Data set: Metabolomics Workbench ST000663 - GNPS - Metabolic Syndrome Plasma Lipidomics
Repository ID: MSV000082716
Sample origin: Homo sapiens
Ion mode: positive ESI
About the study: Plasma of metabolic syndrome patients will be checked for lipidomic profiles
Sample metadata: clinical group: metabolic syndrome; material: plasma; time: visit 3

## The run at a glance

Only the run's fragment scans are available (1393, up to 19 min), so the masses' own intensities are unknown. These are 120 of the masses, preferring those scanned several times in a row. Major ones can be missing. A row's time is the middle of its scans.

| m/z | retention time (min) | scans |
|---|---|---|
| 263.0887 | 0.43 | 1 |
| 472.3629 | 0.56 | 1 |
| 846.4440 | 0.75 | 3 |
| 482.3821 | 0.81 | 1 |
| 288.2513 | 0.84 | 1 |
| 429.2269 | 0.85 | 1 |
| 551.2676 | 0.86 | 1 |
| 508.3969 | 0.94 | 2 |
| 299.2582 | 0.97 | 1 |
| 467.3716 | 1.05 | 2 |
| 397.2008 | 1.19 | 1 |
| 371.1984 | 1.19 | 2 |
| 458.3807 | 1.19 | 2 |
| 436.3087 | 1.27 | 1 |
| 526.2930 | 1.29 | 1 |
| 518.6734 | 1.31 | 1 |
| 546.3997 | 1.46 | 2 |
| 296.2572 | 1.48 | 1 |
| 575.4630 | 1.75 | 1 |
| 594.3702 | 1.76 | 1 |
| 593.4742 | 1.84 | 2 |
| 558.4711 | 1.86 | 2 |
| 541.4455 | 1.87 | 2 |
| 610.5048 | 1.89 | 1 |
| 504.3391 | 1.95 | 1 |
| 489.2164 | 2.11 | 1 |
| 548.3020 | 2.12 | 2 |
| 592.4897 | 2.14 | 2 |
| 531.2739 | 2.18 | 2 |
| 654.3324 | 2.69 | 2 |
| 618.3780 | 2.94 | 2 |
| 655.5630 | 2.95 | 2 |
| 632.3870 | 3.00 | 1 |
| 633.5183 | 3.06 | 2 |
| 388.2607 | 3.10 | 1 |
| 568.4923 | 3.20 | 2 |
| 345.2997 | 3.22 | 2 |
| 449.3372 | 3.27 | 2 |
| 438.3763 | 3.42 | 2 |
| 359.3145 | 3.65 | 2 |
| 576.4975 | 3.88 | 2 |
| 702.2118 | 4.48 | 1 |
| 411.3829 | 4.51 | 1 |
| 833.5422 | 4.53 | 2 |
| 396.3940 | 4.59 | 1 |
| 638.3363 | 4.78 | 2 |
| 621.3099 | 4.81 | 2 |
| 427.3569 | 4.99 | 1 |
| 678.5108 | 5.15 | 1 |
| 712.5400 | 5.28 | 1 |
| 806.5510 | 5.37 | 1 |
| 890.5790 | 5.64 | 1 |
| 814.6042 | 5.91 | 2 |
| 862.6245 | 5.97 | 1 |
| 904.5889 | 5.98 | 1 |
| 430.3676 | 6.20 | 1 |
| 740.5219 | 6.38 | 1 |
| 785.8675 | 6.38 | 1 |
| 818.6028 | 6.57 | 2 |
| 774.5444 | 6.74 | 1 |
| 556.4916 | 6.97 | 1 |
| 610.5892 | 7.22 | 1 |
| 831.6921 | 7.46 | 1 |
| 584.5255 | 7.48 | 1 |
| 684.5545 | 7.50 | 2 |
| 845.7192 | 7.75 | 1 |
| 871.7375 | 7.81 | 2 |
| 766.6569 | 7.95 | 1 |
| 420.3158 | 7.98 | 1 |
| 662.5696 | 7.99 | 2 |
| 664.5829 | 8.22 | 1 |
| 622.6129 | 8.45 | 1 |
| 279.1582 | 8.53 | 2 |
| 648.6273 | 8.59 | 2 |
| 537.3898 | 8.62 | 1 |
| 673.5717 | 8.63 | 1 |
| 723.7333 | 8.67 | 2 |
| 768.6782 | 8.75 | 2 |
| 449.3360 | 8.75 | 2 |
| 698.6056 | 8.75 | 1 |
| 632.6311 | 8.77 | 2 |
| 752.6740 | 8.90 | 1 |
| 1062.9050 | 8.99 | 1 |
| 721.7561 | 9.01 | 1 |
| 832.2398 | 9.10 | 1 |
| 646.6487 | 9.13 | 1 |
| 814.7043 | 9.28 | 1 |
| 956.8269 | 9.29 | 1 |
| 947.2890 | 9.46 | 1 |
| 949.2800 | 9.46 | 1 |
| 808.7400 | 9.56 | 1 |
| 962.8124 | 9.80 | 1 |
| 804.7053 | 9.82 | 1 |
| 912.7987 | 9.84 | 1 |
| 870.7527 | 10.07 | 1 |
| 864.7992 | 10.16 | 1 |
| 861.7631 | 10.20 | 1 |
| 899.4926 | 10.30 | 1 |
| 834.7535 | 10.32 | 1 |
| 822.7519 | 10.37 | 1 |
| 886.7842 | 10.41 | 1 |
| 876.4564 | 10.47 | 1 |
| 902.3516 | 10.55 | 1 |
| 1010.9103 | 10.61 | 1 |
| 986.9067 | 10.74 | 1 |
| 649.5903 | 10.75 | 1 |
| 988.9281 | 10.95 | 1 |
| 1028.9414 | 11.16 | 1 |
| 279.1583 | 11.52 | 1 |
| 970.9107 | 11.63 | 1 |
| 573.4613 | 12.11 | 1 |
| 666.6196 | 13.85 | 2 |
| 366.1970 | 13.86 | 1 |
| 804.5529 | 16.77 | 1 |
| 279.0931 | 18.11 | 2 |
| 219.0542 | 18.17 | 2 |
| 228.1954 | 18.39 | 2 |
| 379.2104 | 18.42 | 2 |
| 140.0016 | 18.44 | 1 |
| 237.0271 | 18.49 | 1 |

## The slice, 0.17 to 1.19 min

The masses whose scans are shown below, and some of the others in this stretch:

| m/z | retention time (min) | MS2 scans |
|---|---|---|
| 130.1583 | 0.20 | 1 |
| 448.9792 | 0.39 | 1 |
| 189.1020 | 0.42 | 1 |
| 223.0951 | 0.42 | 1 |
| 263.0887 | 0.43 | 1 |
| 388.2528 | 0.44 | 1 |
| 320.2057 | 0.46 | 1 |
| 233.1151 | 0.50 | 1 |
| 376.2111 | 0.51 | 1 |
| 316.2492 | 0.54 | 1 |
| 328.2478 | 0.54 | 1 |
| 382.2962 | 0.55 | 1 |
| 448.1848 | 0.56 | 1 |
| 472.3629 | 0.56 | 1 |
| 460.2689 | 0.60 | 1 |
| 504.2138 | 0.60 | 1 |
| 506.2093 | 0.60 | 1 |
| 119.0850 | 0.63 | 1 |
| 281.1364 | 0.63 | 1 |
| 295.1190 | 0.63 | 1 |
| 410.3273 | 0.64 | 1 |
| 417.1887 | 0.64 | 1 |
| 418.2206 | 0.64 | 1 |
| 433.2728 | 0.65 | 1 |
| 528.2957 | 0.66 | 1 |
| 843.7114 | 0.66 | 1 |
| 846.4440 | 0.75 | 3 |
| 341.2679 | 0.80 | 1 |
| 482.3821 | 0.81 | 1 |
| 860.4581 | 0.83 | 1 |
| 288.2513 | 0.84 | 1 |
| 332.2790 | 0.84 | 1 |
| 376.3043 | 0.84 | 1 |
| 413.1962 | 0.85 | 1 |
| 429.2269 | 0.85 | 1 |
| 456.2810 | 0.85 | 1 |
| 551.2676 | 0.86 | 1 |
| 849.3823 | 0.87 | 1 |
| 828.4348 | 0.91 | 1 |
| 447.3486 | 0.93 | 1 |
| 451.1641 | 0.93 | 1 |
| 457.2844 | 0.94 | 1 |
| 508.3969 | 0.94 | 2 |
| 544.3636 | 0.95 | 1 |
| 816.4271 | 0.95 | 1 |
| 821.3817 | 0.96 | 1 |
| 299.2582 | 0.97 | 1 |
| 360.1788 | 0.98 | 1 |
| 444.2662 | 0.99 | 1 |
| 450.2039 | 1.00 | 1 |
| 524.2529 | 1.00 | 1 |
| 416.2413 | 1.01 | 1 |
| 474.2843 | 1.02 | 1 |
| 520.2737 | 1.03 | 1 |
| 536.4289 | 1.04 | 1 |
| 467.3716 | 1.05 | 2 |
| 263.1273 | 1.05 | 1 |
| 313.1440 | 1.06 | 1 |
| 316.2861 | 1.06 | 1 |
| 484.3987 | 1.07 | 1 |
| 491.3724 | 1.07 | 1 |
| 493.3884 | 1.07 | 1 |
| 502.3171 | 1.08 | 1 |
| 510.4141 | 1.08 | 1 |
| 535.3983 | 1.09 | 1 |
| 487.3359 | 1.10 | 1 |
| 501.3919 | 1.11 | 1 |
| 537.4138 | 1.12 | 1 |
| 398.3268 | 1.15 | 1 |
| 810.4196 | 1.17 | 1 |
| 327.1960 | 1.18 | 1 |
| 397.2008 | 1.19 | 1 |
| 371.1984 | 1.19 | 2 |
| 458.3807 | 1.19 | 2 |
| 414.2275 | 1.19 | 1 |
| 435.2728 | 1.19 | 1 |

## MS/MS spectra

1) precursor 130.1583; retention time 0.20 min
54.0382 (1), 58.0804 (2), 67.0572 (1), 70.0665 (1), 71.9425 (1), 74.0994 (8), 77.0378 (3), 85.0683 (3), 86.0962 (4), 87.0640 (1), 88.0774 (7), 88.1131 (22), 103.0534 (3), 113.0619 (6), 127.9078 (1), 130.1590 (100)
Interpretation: Ion formula C8H20N+; adduct and structure open.

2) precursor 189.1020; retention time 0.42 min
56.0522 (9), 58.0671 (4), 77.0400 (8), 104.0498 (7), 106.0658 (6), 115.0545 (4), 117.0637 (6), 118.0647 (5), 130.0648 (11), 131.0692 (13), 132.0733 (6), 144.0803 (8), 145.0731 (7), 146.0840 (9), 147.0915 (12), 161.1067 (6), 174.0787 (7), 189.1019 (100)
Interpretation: [M+H]+ of C11H12N2O: Antipyrine, Cc1cc(=O)n(-c2ccccc2)n1C. Confidence 0.91. Class: Azoles.
Chance of each structure for C11H12N2O [M+H]+: 91% Antipyrine, Cc1cc(=O)n(-c2ccccc2)n1C | 9% something else
Peak formulas, by exact mass: m/z 104.0498 C7H6N+ loss of C4H7NO | m/z 106.0658 C7H8N+ loss of C4H5NO | m/z 115.0545 C9H7+ loss of C2H6N2O | m/z 118.0647 C8H8N+ loss of C3H5NO | m/z 130.0648 C9H8N+ loss of C2H5NO | m/z 144.0803 C10H10N+ loss of CH3NO | m/z 146.0840 C9H10N2+• | m/z 147.0915 C9H11N2+ loss of C2H2O | m/z 161.1067 C10H13N2+ loss of CO | m/z 174.0787 C10H10N2O+• | m/z 189.1019 C11H13N2O+ (precursor)

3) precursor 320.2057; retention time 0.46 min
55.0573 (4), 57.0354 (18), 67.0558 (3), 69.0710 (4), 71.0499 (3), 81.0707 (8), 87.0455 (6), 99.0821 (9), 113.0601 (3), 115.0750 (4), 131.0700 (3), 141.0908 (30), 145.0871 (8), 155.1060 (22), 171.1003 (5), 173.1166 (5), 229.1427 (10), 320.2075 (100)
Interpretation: Ion C15H30NO6+, likely [M+NH4]+ of C15H26O6; structure open. Confidence 0.93.
Chance of each structure: 36% Trimethylolpropane triglycidyl ether, CCC(COCC1CO1)(COCC1CO1)COCC1CO1 as [M+NH4]+ | 5% CC(OCC1CO1)C(COCC1CO1)C(C)OCC1CO1 as [M+NH4]+ | 4% 2-[1,3-bis(oxiran-2-ylmethoxy)hexan-2-yloxymethyl]oxirane, CCCC(OCC1CO1)C(COCC1CO1)OCC1CO1 as [M+NH4]+ | 3% CCC(COCC(O)CN)(COCC1CO1)COCC1CO1 as [M+H]+ | 52% something else
Peak formulas, by exact mass: m/z 69.0710 C5H9+ | m/z 71.0499 C4H7O+ | m/z 81.0707 C6H9+ | m/z 113.0601 C6H9O2+ | m/z 115.0750 C6H11O2+ | m/z 131.0700 C6H11O3+ | m/z 141.0908 C8H13O2+ | m/z 145.0871 C7H13O3+ | m/z 155.1060 C9H15O2+ | m/z 173.1166 C9H17O3+ | m/z 229.1427 C12H21O4+ loss of C3H9NO2 | m/z 320.2075 C15H30NO6+ (precursor)

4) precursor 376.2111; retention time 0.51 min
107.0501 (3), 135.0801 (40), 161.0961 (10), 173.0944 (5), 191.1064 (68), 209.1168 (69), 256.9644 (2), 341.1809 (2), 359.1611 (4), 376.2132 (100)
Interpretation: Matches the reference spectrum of Bisphenol A (2,3-dihydroxypropyl) glycidyl ether. Formula C21H26O5, ion [M+NH4]+, structure CC(C)(c1ccc(OCC(O)CO)cc1)c1ccc(OCC2CO2)cc1.
Peak formulas, by exact mass: m/z 135.0801 C9H11O+ | m/z 161.0961 C11H13O+ | m/z 191.1064 C12H15O2+ from *C(C)(C)c1ccc(OCC2CO2)cc1 | m/z 209.1168 C12H17O3+ from *C(C)(C)c1ccc(OCC(O)CO)cc1 | m/z 376.2132 C21H30NO5+ (precursor)

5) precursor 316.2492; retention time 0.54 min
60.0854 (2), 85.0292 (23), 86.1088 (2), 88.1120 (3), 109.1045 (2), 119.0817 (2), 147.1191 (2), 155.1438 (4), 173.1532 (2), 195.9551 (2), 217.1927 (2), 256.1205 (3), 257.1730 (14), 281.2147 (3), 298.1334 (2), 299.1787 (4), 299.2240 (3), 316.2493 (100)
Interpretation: [M+H]+ of CAR 10:0, C17H33NO4 (rule-based lipid annotation). The spectrum gives chain length, not branching or attachment site.
Peak formulas, by exact mass: m/z 85.0292 C4H5O2+ | m/z 88.1120 C5H14N+ | m/z 155.1438 C10H19O+ | m/z 173.1532 C10H21O2+ | m/z 257.1730 C14H25O4+ loss of C3H9N | m/z 299.2240 C17H31O4+ loss of NH3 | m/z 316.2493 C17H34NO4+ (precursor)

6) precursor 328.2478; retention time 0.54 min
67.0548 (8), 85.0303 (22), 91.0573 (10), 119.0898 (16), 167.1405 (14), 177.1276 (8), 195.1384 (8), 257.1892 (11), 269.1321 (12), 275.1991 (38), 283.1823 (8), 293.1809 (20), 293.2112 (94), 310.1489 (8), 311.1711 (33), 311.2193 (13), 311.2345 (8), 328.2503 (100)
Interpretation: Ion formula C18H34NO4+; adduct and structure open. Confidence 0.93.
Peak formulas, by exact mass: m/z 67.0548 C5H7+ | m/z 177.1276 C12H17O+ | m/z 195.1384 C12H19O2+ | m/z 257.1892 C18H25O+ | m/z 275.1991 C18H27O2+ loss of 2 H2O + NH3 | m/z 293.2112 C18H29O3+ loss of H2O + NH3 | m/z 328.2503 C18H34NO4+ (precursor)

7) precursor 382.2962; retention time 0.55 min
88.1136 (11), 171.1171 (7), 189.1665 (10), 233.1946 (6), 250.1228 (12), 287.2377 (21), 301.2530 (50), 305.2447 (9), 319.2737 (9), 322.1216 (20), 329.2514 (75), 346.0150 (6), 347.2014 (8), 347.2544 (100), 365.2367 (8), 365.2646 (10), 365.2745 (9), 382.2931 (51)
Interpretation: Best ion formula, uncertain: C22H40NO4+.

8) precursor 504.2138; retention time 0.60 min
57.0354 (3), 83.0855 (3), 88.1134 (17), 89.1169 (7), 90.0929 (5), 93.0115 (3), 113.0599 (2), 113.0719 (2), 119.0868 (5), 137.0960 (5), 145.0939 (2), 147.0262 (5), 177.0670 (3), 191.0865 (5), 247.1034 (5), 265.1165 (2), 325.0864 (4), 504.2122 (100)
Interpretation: Small ions: 119.0868 C9H11+, 113.0719 C5H9N2O+, 83.0855 C6H11+.

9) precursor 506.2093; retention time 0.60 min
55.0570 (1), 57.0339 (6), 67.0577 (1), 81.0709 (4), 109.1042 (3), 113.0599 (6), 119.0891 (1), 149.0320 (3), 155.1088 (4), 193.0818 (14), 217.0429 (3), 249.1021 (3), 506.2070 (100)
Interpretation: Small ions: 81.0709 C6H9+, 57.0339 C3H5O+.

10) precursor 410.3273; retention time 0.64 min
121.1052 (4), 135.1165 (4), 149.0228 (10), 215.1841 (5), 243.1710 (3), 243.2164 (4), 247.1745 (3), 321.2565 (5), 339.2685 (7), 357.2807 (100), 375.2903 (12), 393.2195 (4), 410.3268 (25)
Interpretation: [M+NH4]+ of C24H40O4: ChenoDeoxyCholic acid, CC(CCC(=O)O)C1CCC2C3C(O)CC4CC(O)CCC4(C)C3CCC12C, or an isomer much like it. Confidence 0.94. Class: Steroids and steroid derivatives.
Peak formulas, by exact mass: m/z 149.0228 C8H5O3+ | m/z 321.2565 C24H33+ | m/z 339.2685 C24H35O+ | m/z 357.2807 C24H37O2+ loss of 2 H2O + NH3 | m/z 375.2903 C24H39O3+ loss of H2O + NH3 | m/z 410.3268 C24H44NO4+ (precursor)

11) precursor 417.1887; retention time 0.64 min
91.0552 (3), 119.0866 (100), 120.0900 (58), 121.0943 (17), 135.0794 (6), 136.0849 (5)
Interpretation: Best ion formula, uncertain: C23H29O7+. This spectrum alone may not be enough to confirm it. Confidence 0.55.
Chance of each structure for C23H28O7 [M+H]+: 24% COc1ccc(CC2COC(=O)C2Cc2cc(OC)c(OC)c(OC)c2)cc1OC | 76% something else
Peak formulas, by exact mass: m/z 119.0866 C9H11+ | m/z 135.0794 C9H11O+

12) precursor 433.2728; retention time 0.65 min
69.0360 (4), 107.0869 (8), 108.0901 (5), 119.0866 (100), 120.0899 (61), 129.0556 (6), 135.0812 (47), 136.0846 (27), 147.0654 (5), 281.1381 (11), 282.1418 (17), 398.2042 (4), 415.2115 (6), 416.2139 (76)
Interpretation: Small ions: 135.0812 C9H11O+, 119.0866 C9H11+.

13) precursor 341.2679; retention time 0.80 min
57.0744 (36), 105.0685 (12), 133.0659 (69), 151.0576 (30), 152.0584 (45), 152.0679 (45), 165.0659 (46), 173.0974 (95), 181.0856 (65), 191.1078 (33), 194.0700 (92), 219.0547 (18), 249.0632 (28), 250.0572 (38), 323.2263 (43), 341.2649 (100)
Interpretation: Best ion formula, uncertain: C20H37O4+. May be an in-source fragment.

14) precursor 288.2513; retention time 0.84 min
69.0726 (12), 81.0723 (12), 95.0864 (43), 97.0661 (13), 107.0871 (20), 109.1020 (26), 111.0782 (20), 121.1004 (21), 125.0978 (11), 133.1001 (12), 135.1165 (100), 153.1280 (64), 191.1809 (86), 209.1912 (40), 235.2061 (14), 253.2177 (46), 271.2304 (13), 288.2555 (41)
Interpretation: Ion formula C16H34NO3+; adduct and structure open. Confidence 0.95.
Peak formulas, by exact mass: m/z 95.0864 C7H11+ | m/z 109.1020 C8H13+ | m/z 121.1004 C9H13+ | m/z 133.1001 C10H13+ | m/z 135.1165 C10H15+ | m/z 153.1280 C10H17O+ | m/z 191.1809 C14H23+ | m/z 209.1912 C14H25O+ | m/z 235.2061 C16H27O+ loss of 2 H2O + NH3 | m/z 253.2177 C16H29O2+ loss of H2O + NH3 | m/z 288.2555 C16H34NO3+ (precursor)

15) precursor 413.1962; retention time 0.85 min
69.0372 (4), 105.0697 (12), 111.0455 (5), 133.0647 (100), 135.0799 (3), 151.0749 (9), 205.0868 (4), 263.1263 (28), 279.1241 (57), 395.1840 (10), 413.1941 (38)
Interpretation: Ion formula C24H29O6+; adduct and structure open. Confidence 0.92.
Peak formulas, by exact mass: m/z 105.0697 C8H9+ | m/z 133.0647 C9H9O+ | m/z 151.0749 C9H11O2+ | m/z 205.0868 C12H13O3+ | m/z 263.1263 C15H19O4+ | m/z 279.1241 C15H19O5+ | m/z 395.1840 C24H27O5+ loss of H2O | m/z 413.1941 C24H29O6+ (precursor)

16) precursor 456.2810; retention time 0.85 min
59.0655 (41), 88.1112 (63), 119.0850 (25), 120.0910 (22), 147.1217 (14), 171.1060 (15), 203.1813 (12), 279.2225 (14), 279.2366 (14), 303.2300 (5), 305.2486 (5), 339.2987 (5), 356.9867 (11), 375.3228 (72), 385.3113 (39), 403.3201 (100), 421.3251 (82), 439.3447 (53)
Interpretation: Small ions: 119.0850 C9H11+, 88.1112 C5H14N+.

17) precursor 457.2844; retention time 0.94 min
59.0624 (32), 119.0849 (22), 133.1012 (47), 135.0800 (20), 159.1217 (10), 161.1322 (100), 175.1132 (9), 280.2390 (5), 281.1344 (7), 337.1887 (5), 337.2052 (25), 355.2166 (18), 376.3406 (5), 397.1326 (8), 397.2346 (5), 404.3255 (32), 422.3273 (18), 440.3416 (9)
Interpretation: Small ions: 161.1322 C12H17+, 133.1012 C10H13+.

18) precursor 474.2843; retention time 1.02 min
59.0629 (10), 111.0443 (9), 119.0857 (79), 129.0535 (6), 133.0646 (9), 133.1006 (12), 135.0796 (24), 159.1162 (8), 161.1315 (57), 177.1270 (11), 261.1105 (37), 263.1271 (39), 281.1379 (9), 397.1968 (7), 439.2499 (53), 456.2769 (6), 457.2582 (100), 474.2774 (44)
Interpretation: Best ion formula, uncertain: C27H40NO6+. Another ion of the same compound would help confirm this. Confidence 0.75.
Peak formulas, by exact mass: m/z 111.0443 C6H7O2+ | m/z 119.0857 C9H11+ | m/z 129.0535 C6H9O3+ | m/z 133.0646 C9H9O+ | m/z 133.1006 C10H13+ | m/z 135.0796 C9H11O+ | m/z 159.1162 C12H15+ | m/z 161.1315 C12H17+ | m/z 177.1270 C12H17O+ | m/z 261.1105 C15H17O4+ | m/z 263.1271 C15H19O4+ | m/z 281.1379 C15H21O5+ | m/z 439.2499 C27H35O5+ loss of H2O + NH3 | m/z 456.2769 C27H38NO5+ loss of H2O | m/z 457.2582 C27H37O6+ loss of NH3

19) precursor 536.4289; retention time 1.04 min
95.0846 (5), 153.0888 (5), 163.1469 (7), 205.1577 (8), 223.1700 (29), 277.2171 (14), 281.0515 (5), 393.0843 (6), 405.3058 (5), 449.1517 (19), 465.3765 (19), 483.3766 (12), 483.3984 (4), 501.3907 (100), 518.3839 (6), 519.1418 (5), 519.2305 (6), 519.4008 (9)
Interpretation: Best ion formula, uncertain: C32H58NO5+. A better scan would help confirm this. Confidence 0.88.
Peak formulas, by exact mass: m/z 95.0846 C7H11+ | m/z 205.1577 C14H21O+ | m/z 223.1700 C14H23O2+ | m/z 277.2171 C18H29O2+ | m/z 501.3907 C32H53O4+ loss of H2O + NH3 | m/z 519.4008 C32H55O5+ loss of NH3

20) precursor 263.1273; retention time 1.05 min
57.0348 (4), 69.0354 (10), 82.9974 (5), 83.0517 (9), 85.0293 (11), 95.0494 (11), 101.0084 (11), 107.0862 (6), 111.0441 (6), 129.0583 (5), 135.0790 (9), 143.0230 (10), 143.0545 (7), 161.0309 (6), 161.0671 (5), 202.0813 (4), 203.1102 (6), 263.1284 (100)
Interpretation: Best ion formula, uncertain: C15H19O4+. May be an in-source fragment.

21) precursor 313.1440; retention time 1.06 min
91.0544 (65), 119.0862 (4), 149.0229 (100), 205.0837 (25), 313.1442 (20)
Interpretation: [M+H]+ of C19H20O4; probably Benzyl butyl phthalate, CCCCOC(=O)c1ccccc1C(=O)OCc1ccccc1 or a near isomer. Confidence 0.81. Class: Benzene and substituted derivatives.
Chance of each structure for C19H20O4 [M+H]+: 45% Benzyl butyl phthalate, CCCCOC(=O)c1ccccc1C(=O)OCc1ccccc1 | 55% something else
Peak formulas, by exact mass: m/z 91.0544 C7H7+ | m/z 149.0229 C8H5O3+ | m/z 313.1442 C19H21O4+ (precursor)

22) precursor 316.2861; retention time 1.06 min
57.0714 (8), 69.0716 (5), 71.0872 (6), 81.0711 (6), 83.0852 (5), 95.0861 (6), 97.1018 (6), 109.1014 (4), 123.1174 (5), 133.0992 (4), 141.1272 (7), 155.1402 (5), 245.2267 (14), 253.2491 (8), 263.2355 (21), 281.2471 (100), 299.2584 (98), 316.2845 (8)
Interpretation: Best ion formula, uncertain: C18H38NO3+. Confidence 0.80.
Peak formulas, by exact mass: m/z 81.0711 C6H9+ | m/z 83.0852 C6H11+ | m/z 95.0861 C7H11+ | m/z 97.1018 C7H13+ | m/z 109.1014 C8H13+ | m/z 123.1174 C9H15+ | m/z 141.1272 C9H17O+ | m/z 245.2267 C18H29+ | m/z 263.2355 C18H31O+ loss of 2 H2O + NH3 | m/z 281.2471 C18H33O2+ loss of H2O + NH3 | m/z 299.2584 C18H35O3+ loss of NH3 | m/z 316.2845 C18H38NO3+ (precursor)

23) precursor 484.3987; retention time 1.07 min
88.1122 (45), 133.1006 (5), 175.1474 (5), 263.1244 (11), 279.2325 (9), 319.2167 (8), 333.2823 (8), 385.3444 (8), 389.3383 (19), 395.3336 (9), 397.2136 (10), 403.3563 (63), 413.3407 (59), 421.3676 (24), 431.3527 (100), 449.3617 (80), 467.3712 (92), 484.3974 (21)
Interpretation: Best ion formula, uncertain: C28H54NO5+. Confidence 0.69.
Peak formulas, by exact mass: m/z 133.1006 C10H13+ | m/z 175.1474 C13H19+ | m/z 279.2325 C18H31O2+ | m/z 385.3444 C27H45O+ | m/z 395.3336 C28H43O+ | m/z 403.3563 C27H47O2+ | m/z 413.3407 C28H45O2+ | m/z 421.3676 C27H49O3+ loss of CH5NO2 | m/z 431.3527 C28H47O3+ loss of 2 H2O + NH3 | m/z 449.3617 C28H49O4+ loss of H2O + NH3 | m/z 467.3712 C28H51O5+ loss of NH3 | m/z 484.3974 C28H54NO5+ (precursor)

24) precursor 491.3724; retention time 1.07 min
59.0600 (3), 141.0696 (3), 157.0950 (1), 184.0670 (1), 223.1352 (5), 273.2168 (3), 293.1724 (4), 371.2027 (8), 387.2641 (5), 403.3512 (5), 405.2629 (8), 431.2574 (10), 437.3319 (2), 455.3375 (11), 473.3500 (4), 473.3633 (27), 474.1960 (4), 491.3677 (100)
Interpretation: Mass differences fit H2O to 473.3633. Small ions: 141.0696 C11H9+, 59.0600 C2H7N2+.

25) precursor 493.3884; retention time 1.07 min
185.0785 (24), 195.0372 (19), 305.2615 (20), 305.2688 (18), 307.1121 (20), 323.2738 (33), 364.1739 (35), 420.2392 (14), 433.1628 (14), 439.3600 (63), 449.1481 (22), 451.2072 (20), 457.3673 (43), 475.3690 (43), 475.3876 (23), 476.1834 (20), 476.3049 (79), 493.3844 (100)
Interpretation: Mass differences fit 2 H2O to 457.3673, 3 H2O to 439.3600.

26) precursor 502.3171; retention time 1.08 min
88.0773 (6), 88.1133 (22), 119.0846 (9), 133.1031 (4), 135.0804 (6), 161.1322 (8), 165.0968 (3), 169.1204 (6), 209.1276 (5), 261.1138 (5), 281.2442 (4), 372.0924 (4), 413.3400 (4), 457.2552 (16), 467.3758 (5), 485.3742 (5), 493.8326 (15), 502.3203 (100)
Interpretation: Small ions: 161.1322 C12H17+, 88.1133 C5H14N+.

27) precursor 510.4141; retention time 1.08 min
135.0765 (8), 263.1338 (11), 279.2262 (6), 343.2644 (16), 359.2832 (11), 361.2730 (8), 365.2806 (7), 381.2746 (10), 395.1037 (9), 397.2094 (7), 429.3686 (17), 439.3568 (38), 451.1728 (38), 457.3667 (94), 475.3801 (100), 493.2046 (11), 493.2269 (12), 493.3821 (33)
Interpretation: Best ion formula, uncertain: C30H56NO5+. Confidence 0.88.
Chance of each structure for C30H52O5 [M+NH4]+: 20% CC(CCC(O)C(C)(C)O)C1CCC2(C)C3=C(CC(O)C12C)C1(C)CC(O)C(O)C(C)(C)C1CC3 | 80% something else
Peak formulas, by exact mass: m/z 439.3568 C30H47O2+ | m/z 457.3667 C30H49O3+ loss of 2 H2O + NH3 | m/z 475.3801 C30H51O4+ loss of H2O + NH3

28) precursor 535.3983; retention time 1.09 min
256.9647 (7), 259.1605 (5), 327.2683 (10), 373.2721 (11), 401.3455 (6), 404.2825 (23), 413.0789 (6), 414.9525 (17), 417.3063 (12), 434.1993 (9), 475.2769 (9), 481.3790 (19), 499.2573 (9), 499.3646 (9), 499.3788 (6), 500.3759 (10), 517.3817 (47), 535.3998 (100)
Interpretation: Best ion formula, uncertain: C30H56NaO6+. Another ion of the same compound would help confirm this.

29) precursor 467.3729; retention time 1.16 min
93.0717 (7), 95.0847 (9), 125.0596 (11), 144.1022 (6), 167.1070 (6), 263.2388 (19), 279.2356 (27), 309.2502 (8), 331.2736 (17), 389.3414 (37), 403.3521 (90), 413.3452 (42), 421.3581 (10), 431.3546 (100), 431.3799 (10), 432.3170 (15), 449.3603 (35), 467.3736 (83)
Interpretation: Best ion formula, uncertain: C28H51O5+. A better scan would help confirm this. Confidence 0.72.
Peak formulas, by exact mass: m/z 95.0847 C7H11+ | m/z 125.0596 C7H9O2+ | m/z 167.1070 C10H15O2+ | m/z 263.2388 C18H31O+ | m/z 389.3414 C26H45O2+ loss of C2H6O3 | m/z 431.3546 C28H47O3+ loss of 2 H2O | m/z 449.3603 C28H49O4+ loss of H2O | m/z 467.3736 C28H51O5+ (precursor)

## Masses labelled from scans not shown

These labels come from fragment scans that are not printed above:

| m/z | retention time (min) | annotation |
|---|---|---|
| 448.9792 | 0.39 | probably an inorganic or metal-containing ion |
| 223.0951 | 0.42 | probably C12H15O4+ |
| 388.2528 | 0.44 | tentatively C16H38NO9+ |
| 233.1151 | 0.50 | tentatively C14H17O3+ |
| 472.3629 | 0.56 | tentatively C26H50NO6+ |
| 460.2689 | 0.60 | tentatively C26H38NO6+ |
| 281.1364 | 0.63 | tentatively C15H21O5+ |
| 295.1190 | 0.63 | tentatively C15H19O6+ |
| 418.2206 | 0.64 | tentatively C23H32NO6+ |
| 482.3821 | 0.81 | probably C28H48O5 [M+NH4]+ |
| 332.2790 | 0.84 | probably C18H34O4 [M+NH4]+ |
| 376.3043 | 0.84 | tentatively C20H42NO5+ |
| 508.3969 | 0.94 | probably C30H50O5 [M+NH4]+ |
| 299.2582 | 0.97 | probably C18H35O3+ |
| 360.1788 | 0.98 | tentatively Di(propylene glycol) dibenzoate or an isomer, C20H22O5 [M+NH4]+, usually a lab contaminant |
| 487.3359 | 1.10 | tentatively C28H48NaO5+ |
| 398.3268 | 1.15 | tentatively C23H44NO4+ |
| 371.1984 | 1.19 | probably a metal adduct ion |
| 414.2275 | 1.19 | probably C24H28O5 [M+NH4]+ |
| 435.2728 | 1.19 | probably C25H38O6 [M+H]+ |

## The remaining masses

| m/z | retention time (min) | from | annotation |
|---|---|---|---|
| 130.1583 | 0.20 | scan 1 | probably C8H20N+ |
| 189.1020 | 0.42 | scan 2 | Antipyrine, C11H12N2O [M+H]+ |
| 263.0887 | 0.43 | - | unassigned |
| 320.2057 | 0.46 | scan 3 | probably C15H26O6 [M+NH4]+ |
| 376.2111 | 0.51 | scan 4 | putatively Bisphenol A (2,3-dihydroxypropyl) glycidyl ether, C21H26O5 [M+NH4]+, usually a lab contaminant |
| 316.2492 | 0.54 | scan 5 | CAR 10:0, C17H33NO4 [M+H]+ |
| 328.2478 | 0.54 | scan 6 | C18H34NO4+ |
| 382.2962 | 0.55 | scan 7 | tentatively C22H40NO4+ |
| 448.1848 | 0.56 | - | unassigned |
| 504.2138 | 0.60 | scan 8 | unassigned |
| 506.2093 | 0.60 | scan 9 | unassigned |
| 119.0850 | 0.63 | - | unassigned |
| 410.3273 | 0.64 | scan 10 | ChenoDeoxyCholic acid or an isomer, C24H40O4 [M+NH4]+ |
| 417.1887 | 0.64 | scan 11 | tentatively C23H29O7+ |
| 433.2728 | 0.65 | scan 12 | unassigned |
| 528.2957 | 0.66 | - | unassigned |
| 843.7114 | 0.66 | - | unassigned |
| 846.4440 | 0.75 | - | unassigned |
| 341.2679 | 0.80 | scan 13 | tentatively C20H37O4+ |
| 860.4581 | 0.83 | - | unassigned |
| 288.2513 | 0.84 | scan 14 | C16H34NO3+ |
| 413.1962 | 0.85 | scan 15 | C24H29O6+ |
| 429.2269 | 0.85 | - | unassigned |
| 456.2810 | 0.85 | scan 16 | unassigned |
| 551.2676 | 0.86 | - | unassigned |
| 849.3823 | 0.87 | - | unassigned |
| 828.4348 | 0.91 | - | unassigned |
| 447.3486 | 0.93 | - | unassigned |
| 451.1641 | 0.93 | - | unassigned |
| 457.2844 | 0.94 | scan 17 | unassigned |
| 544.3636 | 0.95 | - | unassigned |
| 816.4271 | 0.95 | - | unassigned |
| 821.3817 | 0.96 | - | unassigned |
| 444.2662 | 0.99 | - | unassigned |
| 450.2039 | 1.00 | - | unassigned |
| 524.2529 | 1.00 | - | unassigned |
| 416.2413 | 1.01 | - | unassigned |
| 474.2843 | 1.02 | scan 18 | tentatively C27H40NO6+ |
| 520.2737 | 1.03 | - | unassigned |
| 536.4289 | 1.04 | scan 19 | tentatively C32H58NO5+ |
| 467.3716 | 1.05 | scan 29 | tentatively C28H51O5+ |
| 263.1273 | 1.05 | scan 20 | tentatively C15H19O4+ |
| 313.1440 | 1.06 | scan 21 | likely Benzyl butyl phthalate or an isomer, C19H20O4 [M+H]+, usually a lab contaminant |
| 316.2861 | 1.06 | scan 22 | tentatively C18H38NO3+ |
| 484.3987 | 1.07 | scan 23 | tentatively C28H54NO5+ |
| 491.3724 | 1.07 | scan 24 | unassigned |
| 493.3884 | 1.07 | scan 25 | unassigned |
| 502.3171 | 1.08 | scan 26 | unassigned |
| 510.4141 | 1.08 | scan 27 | tentatively C30H56NO5+ |
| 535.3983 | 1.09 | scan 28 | tentatively C30H56NaO6+ |
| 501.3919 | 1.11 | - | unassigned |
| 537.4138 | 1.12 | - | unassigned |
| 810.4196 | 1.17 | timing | probably [2M+NH4]+ of the molecule that gives 414.2275 (C24H28O5) |
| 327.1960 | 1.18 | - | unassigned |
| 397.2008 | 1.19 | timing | probably [M+H]+ of the molecule that gives 414.2275 (C24H28O5) |
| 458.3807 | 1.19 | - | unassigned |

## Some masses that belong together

- At 1.19 min, 3 masses probably come from one molecule, C24H28O5: 414.2275 [M+NH4]+, 397.2008 [M+H]+ and 810.4196 [2M+NH4]+.